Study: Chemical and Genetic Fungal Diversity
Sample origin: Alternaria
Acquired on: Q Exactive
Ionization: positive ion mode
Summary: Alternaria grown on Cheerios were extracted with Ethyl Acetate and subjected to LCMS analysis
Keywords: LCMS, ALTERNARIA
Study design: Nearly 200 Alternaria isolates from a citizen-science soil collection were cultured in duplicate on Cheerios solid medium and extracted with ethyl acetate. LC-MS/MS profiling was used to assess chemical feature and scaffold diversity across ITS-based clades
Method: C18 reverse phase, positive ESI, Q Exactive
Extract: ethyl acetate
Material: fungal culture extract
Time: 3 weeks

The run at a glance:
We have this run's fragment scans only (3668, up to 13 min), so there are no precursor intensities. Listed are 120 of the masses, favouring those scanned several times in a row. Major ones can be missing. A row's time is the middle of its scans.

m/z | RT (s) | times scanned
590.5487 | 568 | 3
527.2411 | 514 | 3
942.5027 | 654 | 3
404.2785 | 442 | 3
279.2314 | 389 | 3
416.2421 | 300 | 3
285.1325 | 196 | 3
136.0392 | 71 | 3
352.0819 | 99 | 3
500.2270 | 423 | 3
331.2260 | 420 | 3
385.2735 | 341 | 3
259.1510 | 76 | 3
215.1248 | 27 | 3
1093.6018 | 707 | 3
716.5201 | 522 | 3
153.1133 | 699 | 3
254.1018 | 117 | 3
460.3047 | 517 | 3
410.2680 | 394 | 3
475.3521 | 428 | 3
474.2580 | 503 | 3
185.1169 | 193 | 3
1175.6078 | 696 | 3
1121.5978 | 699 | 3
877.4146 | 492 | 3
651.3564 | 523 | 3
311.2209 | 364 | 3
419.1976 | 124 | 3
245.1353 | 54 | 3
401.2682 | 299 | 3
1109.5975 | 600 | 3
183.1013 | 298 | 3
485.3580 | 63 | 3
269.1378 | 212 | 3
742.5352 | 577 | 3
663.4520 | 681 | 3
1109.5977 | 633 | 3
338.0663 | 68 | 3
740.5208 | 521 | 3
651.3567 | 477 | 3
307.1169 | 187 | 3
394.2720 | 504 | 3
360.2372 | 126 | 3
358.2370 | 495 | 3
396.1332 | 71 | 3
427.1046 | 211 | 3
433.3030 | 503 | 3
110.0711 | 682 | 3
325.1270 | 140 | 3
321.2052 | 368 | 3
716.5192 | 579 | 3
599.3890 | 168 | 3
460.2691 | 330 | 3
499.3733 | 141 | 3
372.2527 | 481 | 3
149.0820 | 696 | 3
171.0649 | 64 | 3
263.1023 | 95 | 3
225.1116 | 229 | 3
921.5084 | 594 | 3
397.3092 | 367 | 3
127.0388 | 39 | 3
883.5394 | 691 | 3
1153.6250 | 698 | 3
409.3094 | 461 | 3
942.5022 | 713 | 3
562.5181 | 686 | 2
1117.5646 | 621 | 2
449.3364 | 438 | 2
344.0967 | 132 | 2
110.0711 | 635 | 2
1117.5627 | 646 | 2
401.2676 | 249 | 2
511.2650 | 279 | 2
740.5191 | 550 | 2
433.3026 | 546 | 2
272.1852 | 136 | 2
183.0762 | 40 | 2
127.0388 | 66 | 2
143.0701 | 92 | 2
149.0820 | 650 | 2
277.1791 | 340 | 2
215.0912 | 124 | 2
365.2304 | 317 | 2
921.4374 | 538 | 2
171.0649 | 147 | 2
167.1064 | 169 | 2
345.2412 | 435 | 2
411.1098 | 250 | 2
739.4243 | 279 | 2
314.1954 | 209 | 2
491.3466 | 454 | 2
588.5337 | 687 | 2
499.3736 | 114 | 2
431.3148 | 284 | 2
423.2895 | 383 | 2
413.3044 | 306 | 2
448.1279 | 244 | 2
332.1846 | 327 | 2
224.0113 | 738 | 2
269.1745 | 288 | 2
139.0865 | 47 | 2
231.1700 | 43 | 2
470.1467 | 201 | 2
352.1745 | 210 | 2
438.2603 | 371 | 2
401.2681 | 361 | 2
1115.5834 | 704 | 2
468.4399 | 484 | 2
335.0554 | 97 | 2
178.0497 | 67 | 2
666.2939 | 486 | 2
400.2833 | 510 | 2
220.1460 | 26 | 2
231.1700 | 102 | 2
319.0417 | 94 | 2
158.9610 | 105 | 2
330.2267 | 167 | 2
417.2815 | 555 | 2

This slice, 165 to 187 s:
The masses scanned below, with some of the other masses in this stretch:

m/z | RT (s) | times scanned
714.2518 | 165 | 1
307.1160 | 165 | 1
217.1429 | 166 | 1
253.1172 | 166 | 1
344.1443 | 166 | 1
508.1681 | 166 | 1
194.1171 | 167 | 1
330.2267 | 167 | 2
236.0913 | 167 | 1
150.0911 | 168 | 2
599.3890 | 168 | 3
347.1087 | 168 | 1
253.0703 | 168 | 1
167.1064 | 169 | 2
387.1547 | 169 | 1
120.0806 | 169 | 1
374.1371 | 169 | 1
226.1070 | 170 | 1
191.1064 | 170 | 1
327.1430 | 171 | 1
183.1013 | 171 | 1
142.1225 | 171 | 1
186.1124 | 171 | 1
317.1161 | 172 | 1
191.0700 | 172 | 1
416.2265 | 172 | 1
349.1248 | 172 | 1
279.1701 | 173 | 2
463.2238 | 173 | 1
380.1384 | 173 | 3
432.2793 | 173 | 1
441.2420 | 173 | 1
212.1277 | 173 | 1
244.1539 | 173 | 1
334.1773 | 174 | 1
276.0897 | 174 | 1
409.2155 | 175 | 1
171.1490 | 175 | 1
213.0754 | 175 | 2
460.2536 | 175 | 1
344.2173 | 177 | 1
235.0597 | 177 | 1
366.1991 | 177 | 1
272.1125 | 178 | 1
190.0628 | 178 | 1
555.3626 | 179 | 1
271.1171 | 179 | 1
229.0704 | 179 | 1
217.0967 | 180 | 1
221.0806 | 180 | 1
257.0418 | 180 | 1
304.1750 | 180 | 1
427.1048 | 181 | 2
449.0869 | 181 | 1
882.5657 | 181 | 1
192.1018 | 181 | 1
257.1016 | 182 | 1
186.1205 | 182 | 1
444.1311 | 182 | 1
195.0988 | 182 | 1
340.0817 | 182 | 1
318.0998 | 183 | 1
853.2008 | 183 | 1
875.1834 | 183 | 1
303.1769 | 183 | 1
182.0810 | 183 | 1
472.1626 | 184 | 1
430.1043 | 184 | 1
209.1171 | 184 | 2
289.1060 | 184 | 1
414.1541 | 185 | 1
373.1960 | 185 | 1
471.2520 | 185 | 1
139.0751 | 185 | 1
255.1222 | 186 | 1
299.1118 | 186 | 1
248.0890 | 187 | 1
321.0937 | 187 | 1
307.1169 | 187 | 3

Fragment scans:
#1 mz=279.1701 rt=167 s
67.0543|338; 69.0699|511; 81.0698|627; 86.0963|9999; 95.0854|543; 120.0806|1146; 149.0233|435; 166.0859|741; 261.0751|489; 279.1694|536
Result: [M+H]+, C15H22N2O3, CC(C)CC(N)C(=O)NC(Cc1ccccc1)C(=O)O, H-Leu-Phe-OH [level 2] No standard was run, so an isomer is possible. Belongs to Organic acids and derivatives > Carboxylic acids and derivatives.
Peak formulas, by exact mass: m/z 279.1694 precursor; m/z 166.0859 C9H12NO2+ (C6H11NO lost); m/z 120.0806 C8H10N+ (C7H13NO3 lost); m/z 86.0963 C5H12N+ (C10H11NO3 lost); m/z 69.0699 C5H9+

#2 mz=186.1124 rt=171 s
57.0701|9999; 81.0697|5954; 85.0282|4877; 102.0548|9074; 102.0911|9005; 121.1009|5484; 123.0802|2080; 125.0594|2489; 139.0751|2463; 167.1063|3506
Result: Ion C9H16NO3+, likely [M+H]+ of C9H15NO3; structure open.
Chance of each structure for C9H15NO3 [M+H]+: 7% CC(=O)CC(=O)NC(=O)CC(C)C (in silico); 6% 2-methyl-N-(3-oxobutanoyl)butanamide, CCC(C)C(=O)NC(=O)CC(C)=O; 4% N-(3-oxobutanoyl)pentanamide, CCCCC(=O)NC(=O)CC(C)=O; 83% other
Peak formulas, by exact mass: m/z 139.0751 C8H11O2+ (CH5NO lost); m/z 125.0594 C7H9O2+ (C2H7NO lost); m/z 123.0802 C8H11O+ (CH5NO2 lost); m/z 102.0911 C5H12NO+ (C4H4O2 lost); m/z 102.0548 C4H8NO2+ (C5H8O lost); m/z 85.0282 C4H5O2+ (C5H11NO lost); m/z 81.0697 C6H9+ (C3H7NO3 lost); m/z 57.0701 C4H9+ (C5H7NO3 lost)

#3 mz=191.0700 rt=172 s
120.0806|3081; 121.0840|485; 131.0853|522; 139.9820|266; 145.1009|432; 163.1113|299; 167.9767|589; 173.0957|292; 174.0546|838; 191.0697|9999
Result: Small ions: 131.0853 C10H11+.

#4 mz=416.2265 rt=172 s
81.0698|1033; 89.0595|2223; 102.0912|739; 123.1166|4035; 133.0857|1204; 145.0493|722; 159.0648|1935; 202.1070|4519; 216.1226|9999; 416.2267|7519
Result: Ion C20H34NO8+, likely [M+H]+ of C20H33NO8; structure open.
Peak formulas, by exact mass: m/z 416.2267 precursor; m/z 216.1226 C10H18NO4+; m/z 202.1070 C9H16NO4+; m/z 159.0648 C7H11O4+; m/z 145.0493 C6H9O4+; m/z 133.0857 C6H13O3+; m/z 123.1166 C9H15+; m/z 102.0912 C5H12NO+; m/z 89.0595 C4H9O2+; m/z 81.0698 C6H9+

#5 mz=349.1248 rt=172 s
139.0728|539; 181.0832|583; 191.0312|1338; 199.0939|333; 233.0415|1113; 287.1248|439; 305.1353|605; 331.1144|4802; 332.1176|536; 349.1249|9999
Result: Ion C16H22NaO7+, likely [M+Na]+ of C16H22O7; structure open.
Peak formulas, by exact mass: m/z 349.1249 precursor; m/z 331.1144 C16H20NaO6+ (H2O lost); m/z 305.1353 C15H22NaO5+ (CO2 lost); m/z 287.1248 C15H20NaO4+ (CH2O3 lost); m/z 233.0415 C10H10NaO5+ (C6H12O2 lost); m/z 199.0939 C8H16NaO4+ (C8H6O3 lost); m/z 191.0312 C8H8NaO4+ (C8H14O3 lost); m/z 181.0832 C8H14NaO3+ (C8H8O4 lost); m/z 139.0728 C6H12NaO2+

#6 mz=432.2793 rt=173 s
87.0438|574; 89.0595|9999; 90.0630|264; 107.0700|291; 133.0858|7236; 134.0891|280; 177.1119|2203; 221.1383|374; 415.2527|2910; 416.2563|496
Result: [M+NH4]+ of C18H38O10, probably Nonaethylene glycol, OCCOCCOCCOCCOCCOCCOCCOCCOCCO. Class: Organooxygen compounds.
Chance of each structure for C18H38O10 [M+NH4]+: 88% Nonaethylene glycol, OCCOCCOCCOCCOCCOCCOCCOCCOCCO; 12% other
Peak formulas, by exact mass: m/z 415.2527 C18H39O10+ (NH3 lost); m/z 177.1119 C8H17O4+ from *CCOCCOCCOCCO; m/z 133.0858 C6H13O3+ from *CCOCCOCCO; m/z 89.0595 C4H9O2+ from *CCOCCO; m/z 87.0438 C4H7O2+

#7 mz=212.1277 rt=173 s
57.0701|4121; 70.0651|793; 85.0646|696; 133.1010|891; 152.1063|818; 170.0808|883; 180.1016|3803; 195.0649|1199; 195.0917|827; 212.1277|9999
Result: Ion C11H18NO3+, likely [M+H]+ of C11H17NO3; structure open.
Peak formulas, by exact mass: m/z 212.1277 precursor; m/z 180.1016 C10H14NO2+ (CH4O lost); m/z 170.0808 C8H12NO3+ (C3H6 lost); m/z 152.1063 C9H14NO+ (C2H4O2 lost); m/z 133.1010 C10H13+ (CH5NO3 lost); m/z 85.0646 C5H9O+ (C6H9NO2 lost); m/z 70.0651 C4H8N+ (C7H10O3 lost); m/z 57.0701 C4H9+ (C7H9NO3 lost)

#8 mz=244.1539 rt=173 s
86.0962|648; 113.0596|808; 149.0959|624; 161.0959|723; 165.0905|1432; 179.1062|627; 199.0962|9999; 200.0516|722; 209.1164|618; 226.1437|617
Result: Composition C12H22NO4+; not identified further.
Peak formulas, by exact mass: m/z 226.1437 C12H20NO3+ (H2O lost); m/z 209.1164 C12H17O3+ (H2O + NH3 lost); m/z 199.0962 C10H15O4+ (C2H7N lost); m/z 179.1062 C11H15O2+; m/z 165.0905 C10H13O2+; m/z 161.0959 C11H13O+; m/z 149.0959 C10H13O+; m/z 113.0596 C6H9O2+ (C6H13NO2 lost)

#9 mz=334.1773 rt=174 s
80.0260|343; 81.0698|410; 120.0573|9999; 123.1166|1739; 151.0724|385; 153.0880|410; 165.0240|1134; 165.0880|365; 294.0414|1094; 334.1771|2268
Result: Small ions: 123.1166 C9H15+. Ranked ion formulas (unconfirmed): C15H29NO5P+, score 0.25.

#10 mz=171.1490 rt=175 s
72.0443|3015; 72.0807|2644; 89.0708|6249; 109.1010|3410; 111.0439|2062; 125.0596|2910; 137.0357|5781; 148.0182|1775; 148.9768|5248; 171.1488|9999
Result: Ion formula probably C9H19N2O+.

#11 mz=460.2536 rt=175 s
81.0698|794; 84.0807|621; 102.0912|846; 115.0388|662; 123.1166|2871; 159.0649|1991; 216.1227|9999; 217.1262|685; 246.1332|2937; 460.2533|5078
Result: Ion formula probably C22H38NO9+.
Peak formulas, by exact mass: m/z 460.2533 precursor; m/z 246.1332 C11H20NO5+; m/z 216.1227 C10H18NO4+; m/z 159.0649 C7H11O4+; m/z 123.1166 C9H15+; m/z 115.0388 C5H7O3+; m/z 102.0912 C5H12NO+; m/z 84.0807 C5H10N+; m/z 81.0698 C6H9+

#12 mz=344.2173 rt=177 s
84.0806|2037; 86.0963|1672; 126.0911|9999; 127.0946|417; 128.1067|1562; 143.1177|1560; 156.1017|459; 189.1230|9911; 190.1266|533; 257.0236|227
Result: Ion C16H30N3O5+, likely [M+H]+ of C16H29N3O5; structure open. Class: Carboxylic acids and derivatives.
Chance of each structure for C16H29N3O5 [M+H]+: 15% CC(=O)NCCCCC(NC(=O)C(CC(C)C)NC(C)=O)C(=O)O (in silico); 4% CCC(C)C(NC(C)=O)C(=O)NC(CCCCNC(C)=O)C(=O)O (in silico); 81% other
Peak formulas, by exact mass: m/z 189.1230 C8H17N2O3+ (C8H13NO2 lost); m/z 156.1017 C8H14NO2+ (C8H16N2O3 lost); m/z 143.1177 C7H15N2O+; m/z 128.1067 C7H14NO+; m/z 126.0911 C7H12NO+; m/z 86.0963 C5H12N+; m/z 84.0806 C5H10N+

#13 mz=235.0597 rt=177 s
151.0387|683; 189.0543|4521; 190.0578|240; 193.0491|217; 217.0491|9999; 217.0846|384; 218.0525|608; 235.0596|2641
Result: Ion C12H11O5+, likely [M+H]+ of C12H10O5; structure open.
Chance of each structure for C12H10O5 [M+H]+: 12% Cc1cc(=O)c2c(CC(=O)O)cc(O)cc2o1; 8% Anhydrobrazilic Acid, COc1ccc2c(=O)c(CC(=O)O)coc2c1; 4% 6-acetyl-5,7-dihydroxy-2-methylchromen-4-one, CC(=O)c1c(O)cc2oc(C)cc(=O)c2c1O; 76% other
Peak formulas, by exact mass: m/z 235.0596 precursor; m/z 217.0491 C12H9O4+ (H2O lost); m/z 189.0543 C11H9O3+ (CH2O2 lost); m/z 151.0387 C8H7O3+ (C4H4O2 lost)

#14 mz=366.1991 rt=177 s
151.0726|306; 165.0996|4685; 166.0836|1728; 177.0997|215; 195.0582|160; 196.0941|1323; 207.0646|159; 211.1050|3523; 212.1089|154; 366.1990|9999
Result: Elutes with scan 12, and the two masses fit one molecule, C16H29N3O5, as [M+H]+ there and [M+Na]+ here. So this ion is probably C16H29N3NaO5+.
Chance of each structure for C16H29N3O5 [M+Na]+: 11% CC(=O)NCCCCC(NC(=O)C(CC(C)C)NC(C)=O)C(=O)O (in silico); 5% CCC(C)C(NC(C)=O)C(=O)NC(CCCCNC(C)=O)C(=O)O (in silico); 84% other
Peak formulas, by exact mass: m/z 366.1990 precursor; m/z 211.1050 C8H16N2NaO3+ (C8H13NO2 lost); m/z 196.0941 C8H15NNaO3+ (C8H14N2O2 lost); m/z 177.0997 C8H14N2NaO+ (C8H15NO4 lost); m/z 166.0836 C7H13NNaO2+; m/z 165.0996 C7H14N2NaO+; m/z 151.0726 C7H12NaO2+

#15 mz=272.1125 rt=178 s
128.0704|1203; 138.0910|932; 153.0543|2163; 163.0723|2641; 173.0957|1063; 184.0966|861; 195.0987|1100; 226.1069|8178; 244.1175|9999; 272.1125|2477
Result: Ion formula probably C12H18NO6+. A better scan would help confirm this.
Peak formulas, by exact mass: m/z 272.1125 precursor; m/z 244.1175 C11H18NO5+ (CO lost); m/z 226.1069 C11H16NO4+ (CH2O2 lost); m/z 184.0966 C9H14NO3+ (C3H4O3 lost); m/z 153.0543 C8H9O3+ (C4H9NO3 lost); m/z 138.0910 C8H12NO+ (C4H6O5 lost); m/z 128.0704 C6H10NO2+ (C6H8O4 lost)

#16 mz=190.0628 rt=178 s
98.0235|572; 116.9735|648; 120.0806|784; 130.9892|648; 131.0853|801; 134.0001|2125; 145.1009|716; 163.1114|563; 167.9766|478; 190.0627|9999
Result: Ion C8H13ClNO2+, likely [M+H]+ of C8H12ClNO2; structure open. A better scan would help confirm this.
Peak formulas, by exact mass: m/z 190.0627 precursor; m/z 134.0001 C4H5ClNO2+ (C4H8 lost); m/z 130.9892 C5H4ClO2+ (C3H9N lost); m/z 120.0806 C8H10N+; m/z 116.9735 C4H2ClO2+ (C4H11N lost); m/z 98.0235 C4H4NO2+ (C4H9Cl lost)

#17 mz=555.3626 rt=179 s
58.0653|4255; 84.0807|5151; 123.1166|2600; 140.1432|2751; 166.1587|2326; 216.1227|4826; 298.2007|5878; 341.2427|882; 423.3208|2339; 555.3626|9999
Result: Ion C29H51N2O8+, likely [M+H]+ of C29H50N2O8; structure open.
Peak formulas, by exact mass: m/z 555.3626 precursor; m/z 423.3208 C24H43N2O4+ (C5H8O4 lost); m/z 341.2427 C18H33N2O4+; m/z 298.2007 C16H28NO4+; m/z 216.1227 C10H18NO4+; m/z 166.1587 C11H20N+; m/z 140.1432 C9H18N+; m/z 123.1166 C9H15+; m/z 84.0807 C5H10N+; m/z 58.0653 C3H8N+

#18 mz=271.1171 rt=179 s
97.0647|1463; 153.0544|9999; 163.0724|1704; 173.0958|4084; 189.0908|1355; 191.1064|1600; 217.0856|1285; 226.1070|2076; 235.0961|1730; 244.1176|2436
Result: Ion C13H19O6+, likely [M+H]+ of C13H18O6; structure open.
Peak formulas, by exact mass: m/z 235.0961 C13H15O4+ (2 H2O lost); m/z 217.0856 C13H13O3+ (3 H2O lost); m/z 191.1064 C12H15O2+ (CH4O4 lost); m/z 189.0908 C12H13O2+; m/z 173.0958 C12H13O+; m/z 153.0544 C8H9O3+ (C5H10O3 lost); m/z 97.0647 C6H9O+ (C7H10O5 lost)

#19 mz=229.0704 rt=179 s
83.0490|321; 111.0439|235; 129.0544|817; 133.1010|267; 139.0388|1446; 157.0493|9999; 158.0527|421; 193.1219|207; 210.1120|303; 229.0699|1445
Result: Ion C10H13O6+, likely [M+H]+ of C10H12O6; structure open.
Chance of each structure for C10H12O6 [M+H]+: 9% CCOC(=O)OC(=O)C12CC1CCOC2=O; 6% 2-(2-prop-2-enoyloxypropyl)but-2-enedioic acid, C=CC(=O)OC(C)CC(=CC(=O)O)C(=O)O; 5% C=CC(=O)OCCOC(=O)CC(=C)C(=O)O; 4% C=CC(=O)OCCC(OC(=O)C=C)C(=O)O (in silico); 76% other
Peak formulas, by exact mass: m/z 229.0699 precursor; m/z 157.0493 C7H9O4+ (C3H4O2 lost); m/z 139.0388 C7H7O3+ (C3H6O3 lost); m/z 129.0544 C6H9O3+ (C4H4O3 lost)

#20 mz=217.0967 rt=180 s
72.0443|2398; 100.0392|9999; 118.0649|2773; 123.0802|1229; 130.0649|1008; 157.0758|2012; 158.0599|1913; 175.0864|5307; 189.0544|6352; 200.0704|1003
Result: Tentatively N-Acetyl-beta-oxotryptamine, CC(=O)NCC(=O)c1c[nH]c2ccccc12 (C12H12N2O2, [M+H]+). Class: Indoles and derivatives.
Chance of each structure for C12H12N2O2 [M+H]+: 67% N-Acetyl-beta-oxotryptamine, CC(=O)NCC(=O)c1c[nH]c2ccccc12; 4% N-[(1S)-1-(1H-indol-3-yl)-2-oxoethyl]acetamide, CC(=O)NC(C=O)c1c[nH]c2ccccc12; 29% other
Peak formulas, by exact mass: m/z 200.0704 C12H10NO2+ (NH3 lost); m/z 175.0864 C10H11N2O+ (C2H2O lost); m/z 158.0599 C10H8NO+ (C2H5NO lost); m/z 157.0758 C10H9N2+ (C2H4O2 lost); m/z 130.0649 C9H8N+ (C3H5NO2 lost); m/z 123.0802 C8H11O+ (C4H2N2O lost); m/z 118.0649 C8H8N+ (C4H5NO2 lost); m/z 100.0392 C4H6NO2+ (C8H7N lost); m/z 72.0443 C3H6NO+ (C9H7NO lost)

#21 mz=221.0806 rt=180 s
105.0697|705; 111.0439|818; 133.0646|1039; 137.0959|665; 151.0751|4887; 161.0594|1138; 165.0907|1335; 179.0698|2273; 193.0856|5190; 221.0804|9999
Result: Composition C12H13O4+; not identified further.
Peak formulas, by exact mass: m/z 221.0804 precursor; m/z 193.0856 C11H13O3+ (CO lost); m/z 179.0698 C10H11O3+ (C2H2O lost); m/z 165.0907 C10H13O2+ (C2O2 lost); m/z 161.0594 C10H9O2+ (C2H4O2 lost); m/z 151.0751 C9H11O2+ (C3H2O2 lost); m/z 137.0959 C9H13O+ (C3O3 lost); m/z 133.0646 C9H9O+ (C3H4O3 lost); m/z 111.0439 C6H7O2+ (C6H6O2 lost); m/z 105.0697 C8H9+ (C4H4O4 lost)

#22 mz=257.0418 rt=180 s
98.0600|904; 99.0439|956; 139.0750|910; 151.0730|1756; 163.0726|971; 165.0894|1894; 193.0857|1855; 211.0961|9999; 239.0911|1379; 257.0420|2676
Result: Elutes with scan 13, and together they fit one molecule, C12H10O5, as [M+H]+ there and [M+Na]+ here. So this ion is probably C12H10NaO5+.

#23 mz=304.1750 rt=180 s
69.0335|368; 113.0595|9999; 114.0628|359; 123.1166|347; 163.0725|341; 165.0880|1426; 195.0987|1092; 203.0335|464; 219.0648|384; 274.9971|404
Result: [M+NH4]+ of C14H22O6, probably C=C(C)C(=O)OCCOCCOCCOC(=O)C(=C)C.
Chance of each structure for C14H22O6 [M+NH4]+: 73% C=C(C)C(=O)OCCOCCOCCOC(=O)C(=C)C; 27% other
Peak formulas, by exact mass: m/z 113.0595 C6H9O2+ from *CCOC(=O)C(=C)C

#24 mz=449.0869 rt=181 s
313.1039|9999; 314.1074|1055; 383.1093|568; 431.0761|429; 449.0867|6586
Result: Tentatively Cyclosulfoxicurvularin, CC1CCCC2C(C(=O)c3c(O)cc(O)cc3CC(=O)O1)C(O)(C(=O)O)C[S+]2[O-] (C19H22O9S, [M+Na]+).
Chance of each structure for C19H22O9S [M+Na]+: 68% Cyclosulfoxicurvularin, CC1CCCC2C(C(=O)c3c(O)cc(O)cc3CC(=O)O1)C(O)(C(=O)O)C[S+]2[O-]; 3% CC1CCCC(S(=O)CC(=O)C(=O)O)CC(=O)c2c(O)cc(O)cc2CC(=O)O1 (in silico); 29% other
Peak formulas, by exact mass: m/z 449.0867 precursor; m/z 431.0761 C19H20NaO8S+ (H2O lost); m/z 383.1093 C19H20NaO7+ (H2O2S lost); m/z 313.1039 C16H18NaO5+ (C3H4O4S lost)

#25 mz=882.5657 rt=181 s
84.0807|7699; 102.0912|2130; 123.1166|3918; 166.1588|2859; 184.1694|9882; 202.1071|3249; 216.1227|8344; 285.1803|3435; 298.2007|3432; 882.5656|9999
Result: Small ions: 166.1588 C11H20N+, 123.1166 C9H15+, 102.0912 C5H12NO+, 84.0807 C5H10N+. Possible markers: 84.0807 (lysine or pipecolate immonium).

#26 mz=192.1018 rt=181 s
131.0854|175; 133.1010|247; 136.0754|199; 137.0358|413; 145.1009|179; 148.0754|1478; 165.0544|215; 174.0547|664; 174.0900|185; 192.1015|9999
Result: Ion formula probably C11H14NO2+.
Peak formulas, by exact mass: m/z 192.1015 precursor; m/z 174.0900 C11H12NO+ (H2O lost); m/z 148.0754 C9H10NO+ (C2H4O lost); m/z 136.0754 C8H10NO+ (C3H4O lost); m/z 133.1010 C10H13+ (CHNO2 lost); m/z 131.0854 C10H11+ (CH3NO2 lost)

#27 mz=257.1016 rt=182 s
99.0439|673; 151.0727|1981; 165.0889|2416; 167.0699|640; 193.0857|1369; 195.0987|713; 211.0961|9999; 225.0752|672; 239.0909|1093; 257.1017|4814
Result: Ion C12H17O6+, likely [M+H]+ of C12H16O6; structure open.
Peak formulas, by exact mass: m/z 257.1017 precursor; m/z 239.0909 C12H15O5+ (H2O lost); m/z 225.0752 C11H13O5+ (CH4O lost); m/z 211.0961 C11H15O4+ (CH2O2 lost); m/z 193.0857 C11H13O3+ (CH2O2 + H2O lost); m/z 167.0699 C9H11O3+ (C3H6O3 lost); m/z 99.0439 C5H7O2+ (C7H10O4 lost)

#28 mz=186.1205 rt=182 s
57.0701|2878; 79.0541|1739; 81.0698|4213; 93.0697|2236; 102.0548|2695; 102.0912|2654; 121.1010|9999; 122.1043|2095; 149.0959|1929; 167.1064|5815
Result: Small ions: 102.0912 C5H12NO+, 57.0701 C4H9+.

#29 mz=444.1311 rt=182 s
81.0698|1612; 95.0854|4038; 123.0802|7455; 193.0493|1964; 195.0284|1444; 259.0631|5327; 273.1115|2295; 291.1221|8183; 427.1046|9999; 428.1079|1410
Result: Comes out with scan 24, and the two masses fit one molecule, C19H22O9S, as [M+Na]+ there and [M+NH4]+ here. That would make the ion C19H26NO9S+.
Peak formulas, by exact mass: m/z 427.1046 C19H23O9S+ (NH3 lost); m/z 291.1221 C16H19O5+ (C3H7NO4S lost); m/z 273.1115 C16H17O4+ (C3H9NO5S lost); m/z 259.0631 C11H15O5S+ (C8H11NO4 lost); m/z 195.0284 C9H7O5+; m/z 193.0493 C10H9O4+; m/z 123.0802 C8H11O+; m/z 95.0854 C7H11+; m/z 81.0698 C6H9+

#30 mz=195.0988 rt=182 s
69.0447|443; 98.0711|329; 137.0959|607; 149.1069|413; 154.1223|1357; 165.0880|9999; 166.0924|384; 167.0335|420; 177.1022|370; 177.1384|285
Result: Ion formula probably C7H11N6O+. May be an in-source fragment.
Peak formulas, by exact mass: m/z 165.0880 C6H9N6+ (CH2O lost); m/z 69.0447 C3H5N2+ (C4H6N4O lost)

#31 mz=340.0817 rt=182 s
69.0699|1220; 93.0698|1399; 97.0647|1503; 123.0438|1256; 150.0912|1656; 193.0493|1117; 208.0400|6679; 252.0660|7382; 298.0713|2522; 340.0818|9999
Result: Neutral losses: C2H2O to 298.0713, C5H8O4 to 208.0400. Small ions: 123.0438 C7H7O2+, 97.0647 C6H9O+, 93.0698 C7H9+, 69.0699 C5H9+. Ranked ion formulas (unconfirmed): C15H15FNO7+, score 0.23.

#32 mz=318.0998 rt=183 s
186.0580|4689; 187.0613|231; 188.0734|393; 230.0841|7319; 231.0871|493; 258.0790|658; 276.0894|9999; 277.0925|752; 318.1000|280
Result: Neutral losses: C2H2O to 276.0894, C5H8O4 to 186.0580. Ranked ion formulas (unconfirmed): C13H20NO6S+, score 0.56. Top candidate: [M+H]+ of C13H19NO6S. If C13H20NO6S+: peaks explained: 276.0894 C11H18NO5S+, 258.0790 C11H16NO4S+, 230.0841 C10H16NO3S+, 186.0580 C8H12NO2S+.

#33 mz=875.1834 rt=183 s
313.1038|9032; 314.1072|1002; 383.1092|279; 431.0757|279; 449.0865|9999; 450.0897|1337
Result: Comes out with scan 24, and together they fit one molecule, C19H22O9S, as [M+Na]+ there and [2M+Na]+ here. The ion is then C38H44NaO18S2+.

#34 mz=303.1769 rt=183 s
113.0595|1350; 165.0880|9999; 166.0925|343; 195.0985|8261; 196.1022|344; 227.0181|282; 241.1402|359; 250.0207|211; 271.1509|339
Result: Composition C11H23N6O4+; not identified further.
Peak formulas, by exact mass: m/z 165.0880 C6H9N6+; m/z 113.0595 C6H9O2+ (C5H14N6O2 lost)

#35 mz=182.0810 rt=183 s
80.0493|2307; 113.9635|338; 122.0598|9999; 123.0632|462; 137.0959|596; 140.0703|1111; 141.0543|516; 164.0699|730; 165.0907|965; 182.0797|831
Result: Ion C9H12NO3+, likely [M+H]+ of C9H11NO3; structure open.
Peak formulas, by exact mass: m/z 182.0797 precursor; m/z 164.0699 C9H10NO2+ (H2O lost); m/z 141.0543 C7H9O3+ (C2H3N lost); m/z 140.0703 C7H10NO2+ (C2H2O lost); m/z 122.0598 C7H8NO+ (C2H4O2 lost); m/z 80.0493 C5H6N+ (C4H6O3 lost)

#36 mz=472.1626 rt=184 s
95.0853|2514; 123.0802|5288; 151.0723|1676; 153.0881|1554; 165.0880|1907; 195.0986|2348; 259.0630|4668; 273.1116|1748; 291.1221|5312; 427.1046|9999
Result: Neutral losses: C2H7N to 427.1046. Small ions: 123.0802 C8H11O+, 95.0853 C7H11+.

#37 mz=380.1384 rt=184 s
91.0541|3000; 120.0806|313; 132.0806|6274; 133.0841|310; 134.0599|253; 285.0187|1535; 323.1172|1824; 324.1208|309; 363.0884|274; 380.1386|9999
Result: Ion C24H18N3O2+, likely [M+H]+ of C24H17N3O2; structure open. Class: Pyrimidodiazepines.
Chance of each structure for C24H17N3O2 [M+H]+: 34% Benzomalvin B, CN1C(=O)c2ccccc2-n2c(nc3ccccc3c2=O)C1=Cc1ccccc1; 66% other
Peak formulas, by exact mass: m/z 380.1386 precursor; m/z 323.1172 C22H15N2O+ (C2H3NO lost); m/z 134.0599 C8H8NO+; m/z 132.0806 C9H10N+; m/z 120.0806 C8H10N+; m/z 91.0541 C7H7+

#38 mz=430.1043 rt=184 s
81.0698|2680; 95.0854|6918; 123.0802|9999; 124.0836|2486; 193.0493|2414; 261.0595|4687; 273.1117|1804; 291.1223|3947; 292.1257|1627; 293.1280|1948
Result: Small ions: 123.0802 C8H11O+, 95.0854 C7H11+, 81.0698 C6H9+.

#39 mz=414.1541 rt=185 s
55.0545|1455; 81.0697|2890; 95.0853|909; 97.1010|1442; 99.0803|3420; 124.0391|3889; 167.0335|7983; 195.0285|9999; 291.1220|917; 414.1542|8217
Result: Ion C22H24NO7+, likely [M+H]+ of C22H23NO7; structure open.
Peak formulas, by exact mass: m/z 414.1542 precursor; m/z 291.1220 C16H19O5+ (C6H5NO2 lost); m/z 195.0285 C9H7O5+; m/z 167.0335 C8H7O4+; m/z 124.0391 C6H6NO2+; m/z 99.0803 C6H11O+; m/z 97.1010 C7H13+; m/z 95.0853 C7H11+; m/z 81.0697 C6H9+; m/z 55.0545 C4H7+

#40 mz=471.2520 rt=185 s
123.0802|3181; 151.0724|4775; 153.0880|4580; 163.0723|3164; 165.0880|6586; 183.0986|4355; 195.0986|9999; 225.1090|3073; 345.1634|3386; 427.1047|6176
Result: Small ions: 123.0802 C8H11O+.

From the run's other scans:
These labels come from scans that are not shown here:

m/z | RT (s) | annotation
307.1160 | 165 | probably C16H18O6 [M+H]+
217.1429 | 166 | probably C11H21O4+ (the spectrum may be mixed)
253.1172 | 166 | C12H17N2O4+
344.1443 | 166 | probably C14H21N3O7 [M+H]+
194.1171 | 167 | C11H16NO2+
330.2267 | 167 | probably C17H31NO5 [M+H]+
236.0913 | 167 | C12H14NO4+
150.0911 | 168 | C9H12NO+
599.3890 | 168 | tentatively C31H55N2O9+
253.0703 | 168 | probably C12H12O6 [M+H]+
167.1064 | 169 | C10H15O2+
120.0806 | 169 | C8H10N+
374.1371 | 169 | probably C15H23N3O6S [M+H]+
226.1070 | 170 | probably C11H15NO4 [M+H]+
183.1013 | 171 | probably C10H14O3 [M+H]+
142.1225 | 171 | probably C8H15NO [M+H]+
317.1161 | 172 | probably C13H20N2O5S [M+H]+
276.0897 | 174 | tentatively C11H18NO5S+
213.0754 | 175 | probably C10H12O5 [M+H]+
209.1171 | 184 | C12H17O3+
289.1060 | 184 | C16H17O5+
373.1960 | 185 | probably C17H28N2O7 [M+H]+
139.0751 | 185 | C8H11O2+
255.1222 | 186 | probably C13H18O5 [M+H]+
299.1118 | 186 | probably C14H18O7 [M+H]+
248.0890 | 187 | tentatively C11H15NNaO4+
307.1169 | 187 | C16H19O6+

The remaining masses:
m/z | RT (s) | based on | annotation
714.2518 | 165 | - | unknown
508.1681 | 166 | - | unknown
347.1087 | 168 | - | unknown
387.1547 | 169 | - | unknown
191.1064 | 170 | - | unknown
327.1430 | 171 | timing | probably [M+H]+ of the molecule that gives 349.1248 (C16H22O7)
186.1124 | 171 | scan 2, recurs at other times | probably C9H15NO3 [M+H]+ (perhaps background, or a peak's tail)
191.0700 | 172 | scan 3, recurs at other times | unknown (perhaps background, or a peak's tail)
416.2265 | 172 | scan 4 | probably C20H33NO8 [M+H]+
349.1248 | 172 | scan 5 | probably C16H22O7 [M+Na]+
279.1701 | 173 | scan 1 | putatively H-Leu-Phe-OH or an isomer, C15H22N2O3 [M+H]+
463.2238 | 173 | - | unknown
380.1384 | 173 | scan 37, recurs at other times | probably C24H17N3O2 [M+H]+ (perhaps background, or a peak's tail)
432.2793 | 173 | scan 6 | likely Nonaethylene glycol, C18H38O10 [M+NH4]+, usually a lab contaminant
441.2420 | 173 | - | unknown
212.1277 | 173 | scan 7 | probably C11H17NO3 [M+H]+
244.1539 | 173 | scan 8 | C12H22NO4+
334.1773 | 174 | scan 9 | unknown
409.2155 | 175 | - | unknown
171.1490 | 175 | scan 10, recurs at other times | tentatively C9H19N2O+ (perhaps background, or a peak's tail)
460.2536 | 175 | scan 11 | tentatively C22H38NO9+
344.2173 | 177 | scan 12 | probably C16H29N3O5 [M+H]+
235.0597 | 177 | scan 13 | probably C12H10O5 [M+H]+
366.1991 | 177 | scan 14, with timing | probably [M+Na]+ of the molecule that gives 344.2173 (C16H29N3O5)
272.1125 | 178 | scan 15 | tentatively C12H18NO6+
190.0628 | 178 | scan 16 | probably C8H12ClNO2 [M+H]+
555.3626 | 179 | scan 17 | probably C29H50N2O8 [M+H]+
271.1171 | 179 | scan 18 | probably C13H18O6 [M+H]+
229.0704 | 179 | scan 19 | probably C10H12O6 [M+H]+
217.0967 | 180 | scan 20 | tentatively N-Acetyl-beta-oxotryptamine, C12H12N2O2 [M+H]+
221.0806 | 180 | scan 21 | C12H13O4+
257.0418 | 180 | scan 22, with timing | probably [M+Na]+ of the molecule that gives 235.0597 (C12H10O5)
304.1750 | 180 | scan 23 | likely C=C(C)C(=O)OCCOCCOCCOC(=O)C(=C)C, C14H22O6 [M+NH4]+, usually a lab contaminant
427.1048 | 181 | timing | probably [M+H]+ of the molecule that gives 449.0869 (tentatively Cyclosulfoxicurvularin)
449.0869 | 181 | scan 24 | tentatively Cyclosulfoxicurvularin, C19H22O9S [M+Na]+
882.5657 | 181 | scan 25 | unknown
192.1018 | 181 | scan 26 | tentatively C11H14NO2+
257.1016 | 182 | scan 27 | probably C12H16O6 [M+H]+
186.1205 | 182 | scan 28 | unknown
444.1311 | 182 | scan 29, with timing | probably [M+NH4]+ of the molecule that gives 449.0869 (tentatively Cyclosulfoxicurvularin)
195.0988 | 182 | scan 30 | tentatively C7H11N6O+
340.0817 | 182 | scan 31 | unknown
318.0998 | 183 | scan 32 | unknown
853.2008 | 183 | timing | probably [2M+H]+ of the molecule that gives 449.0869 (tentatively Cyclosulfoxicurvularin)
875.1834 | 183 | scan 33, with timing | probably [2M+Na]+ of the molecule that gives 449.0869 (tentatively Cyclosulfoxicurvularin)
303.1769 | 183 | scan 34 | C11H23N6O4+
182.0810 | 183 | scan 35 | probably C9H11NO3 [M+H]+
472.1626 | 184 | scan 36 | unknown
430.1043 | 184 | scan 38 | unknown
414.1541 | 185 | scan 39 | probably C22H23NO7 [M+H]+
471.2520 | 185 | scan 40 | unknown
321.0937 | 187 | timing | probably [M+Na]+ of the molecule that gives 299.1118 (C14H18O7)

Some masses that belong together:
- At 172 s, 2 masses probably come from one molecule, C16H22O7: 349.1248 [M+Na]+ and 327.1430 [M+H]+.
- At 177 s, 2 masses probably come from one molecule, C16H29N3O5: 344.2173 [M+H]+ and 366.1991 [M+Na]+.
- At 177 s, 2 masses probably come from one molecule, C12H10O5: 235.0597 [M+H]+ and 257.0418 [M+Na]+.
- At 181 s, 5 masses probably come from one molecule, tentatively Cyclosulfoxicurvularin (C19H22O9S): 449.0869 [M+Na]+, 427.1048 [M+H]+, 444.1311 [M+NH4]+, 853.2008 [2M+H]+ and 875.1834 [2M+Na]+.
- At 186 s, 2 masses probably come from one molecule, C14H18O7: 299.1118 [M+H]+ and 321.0937 [M+Na]+.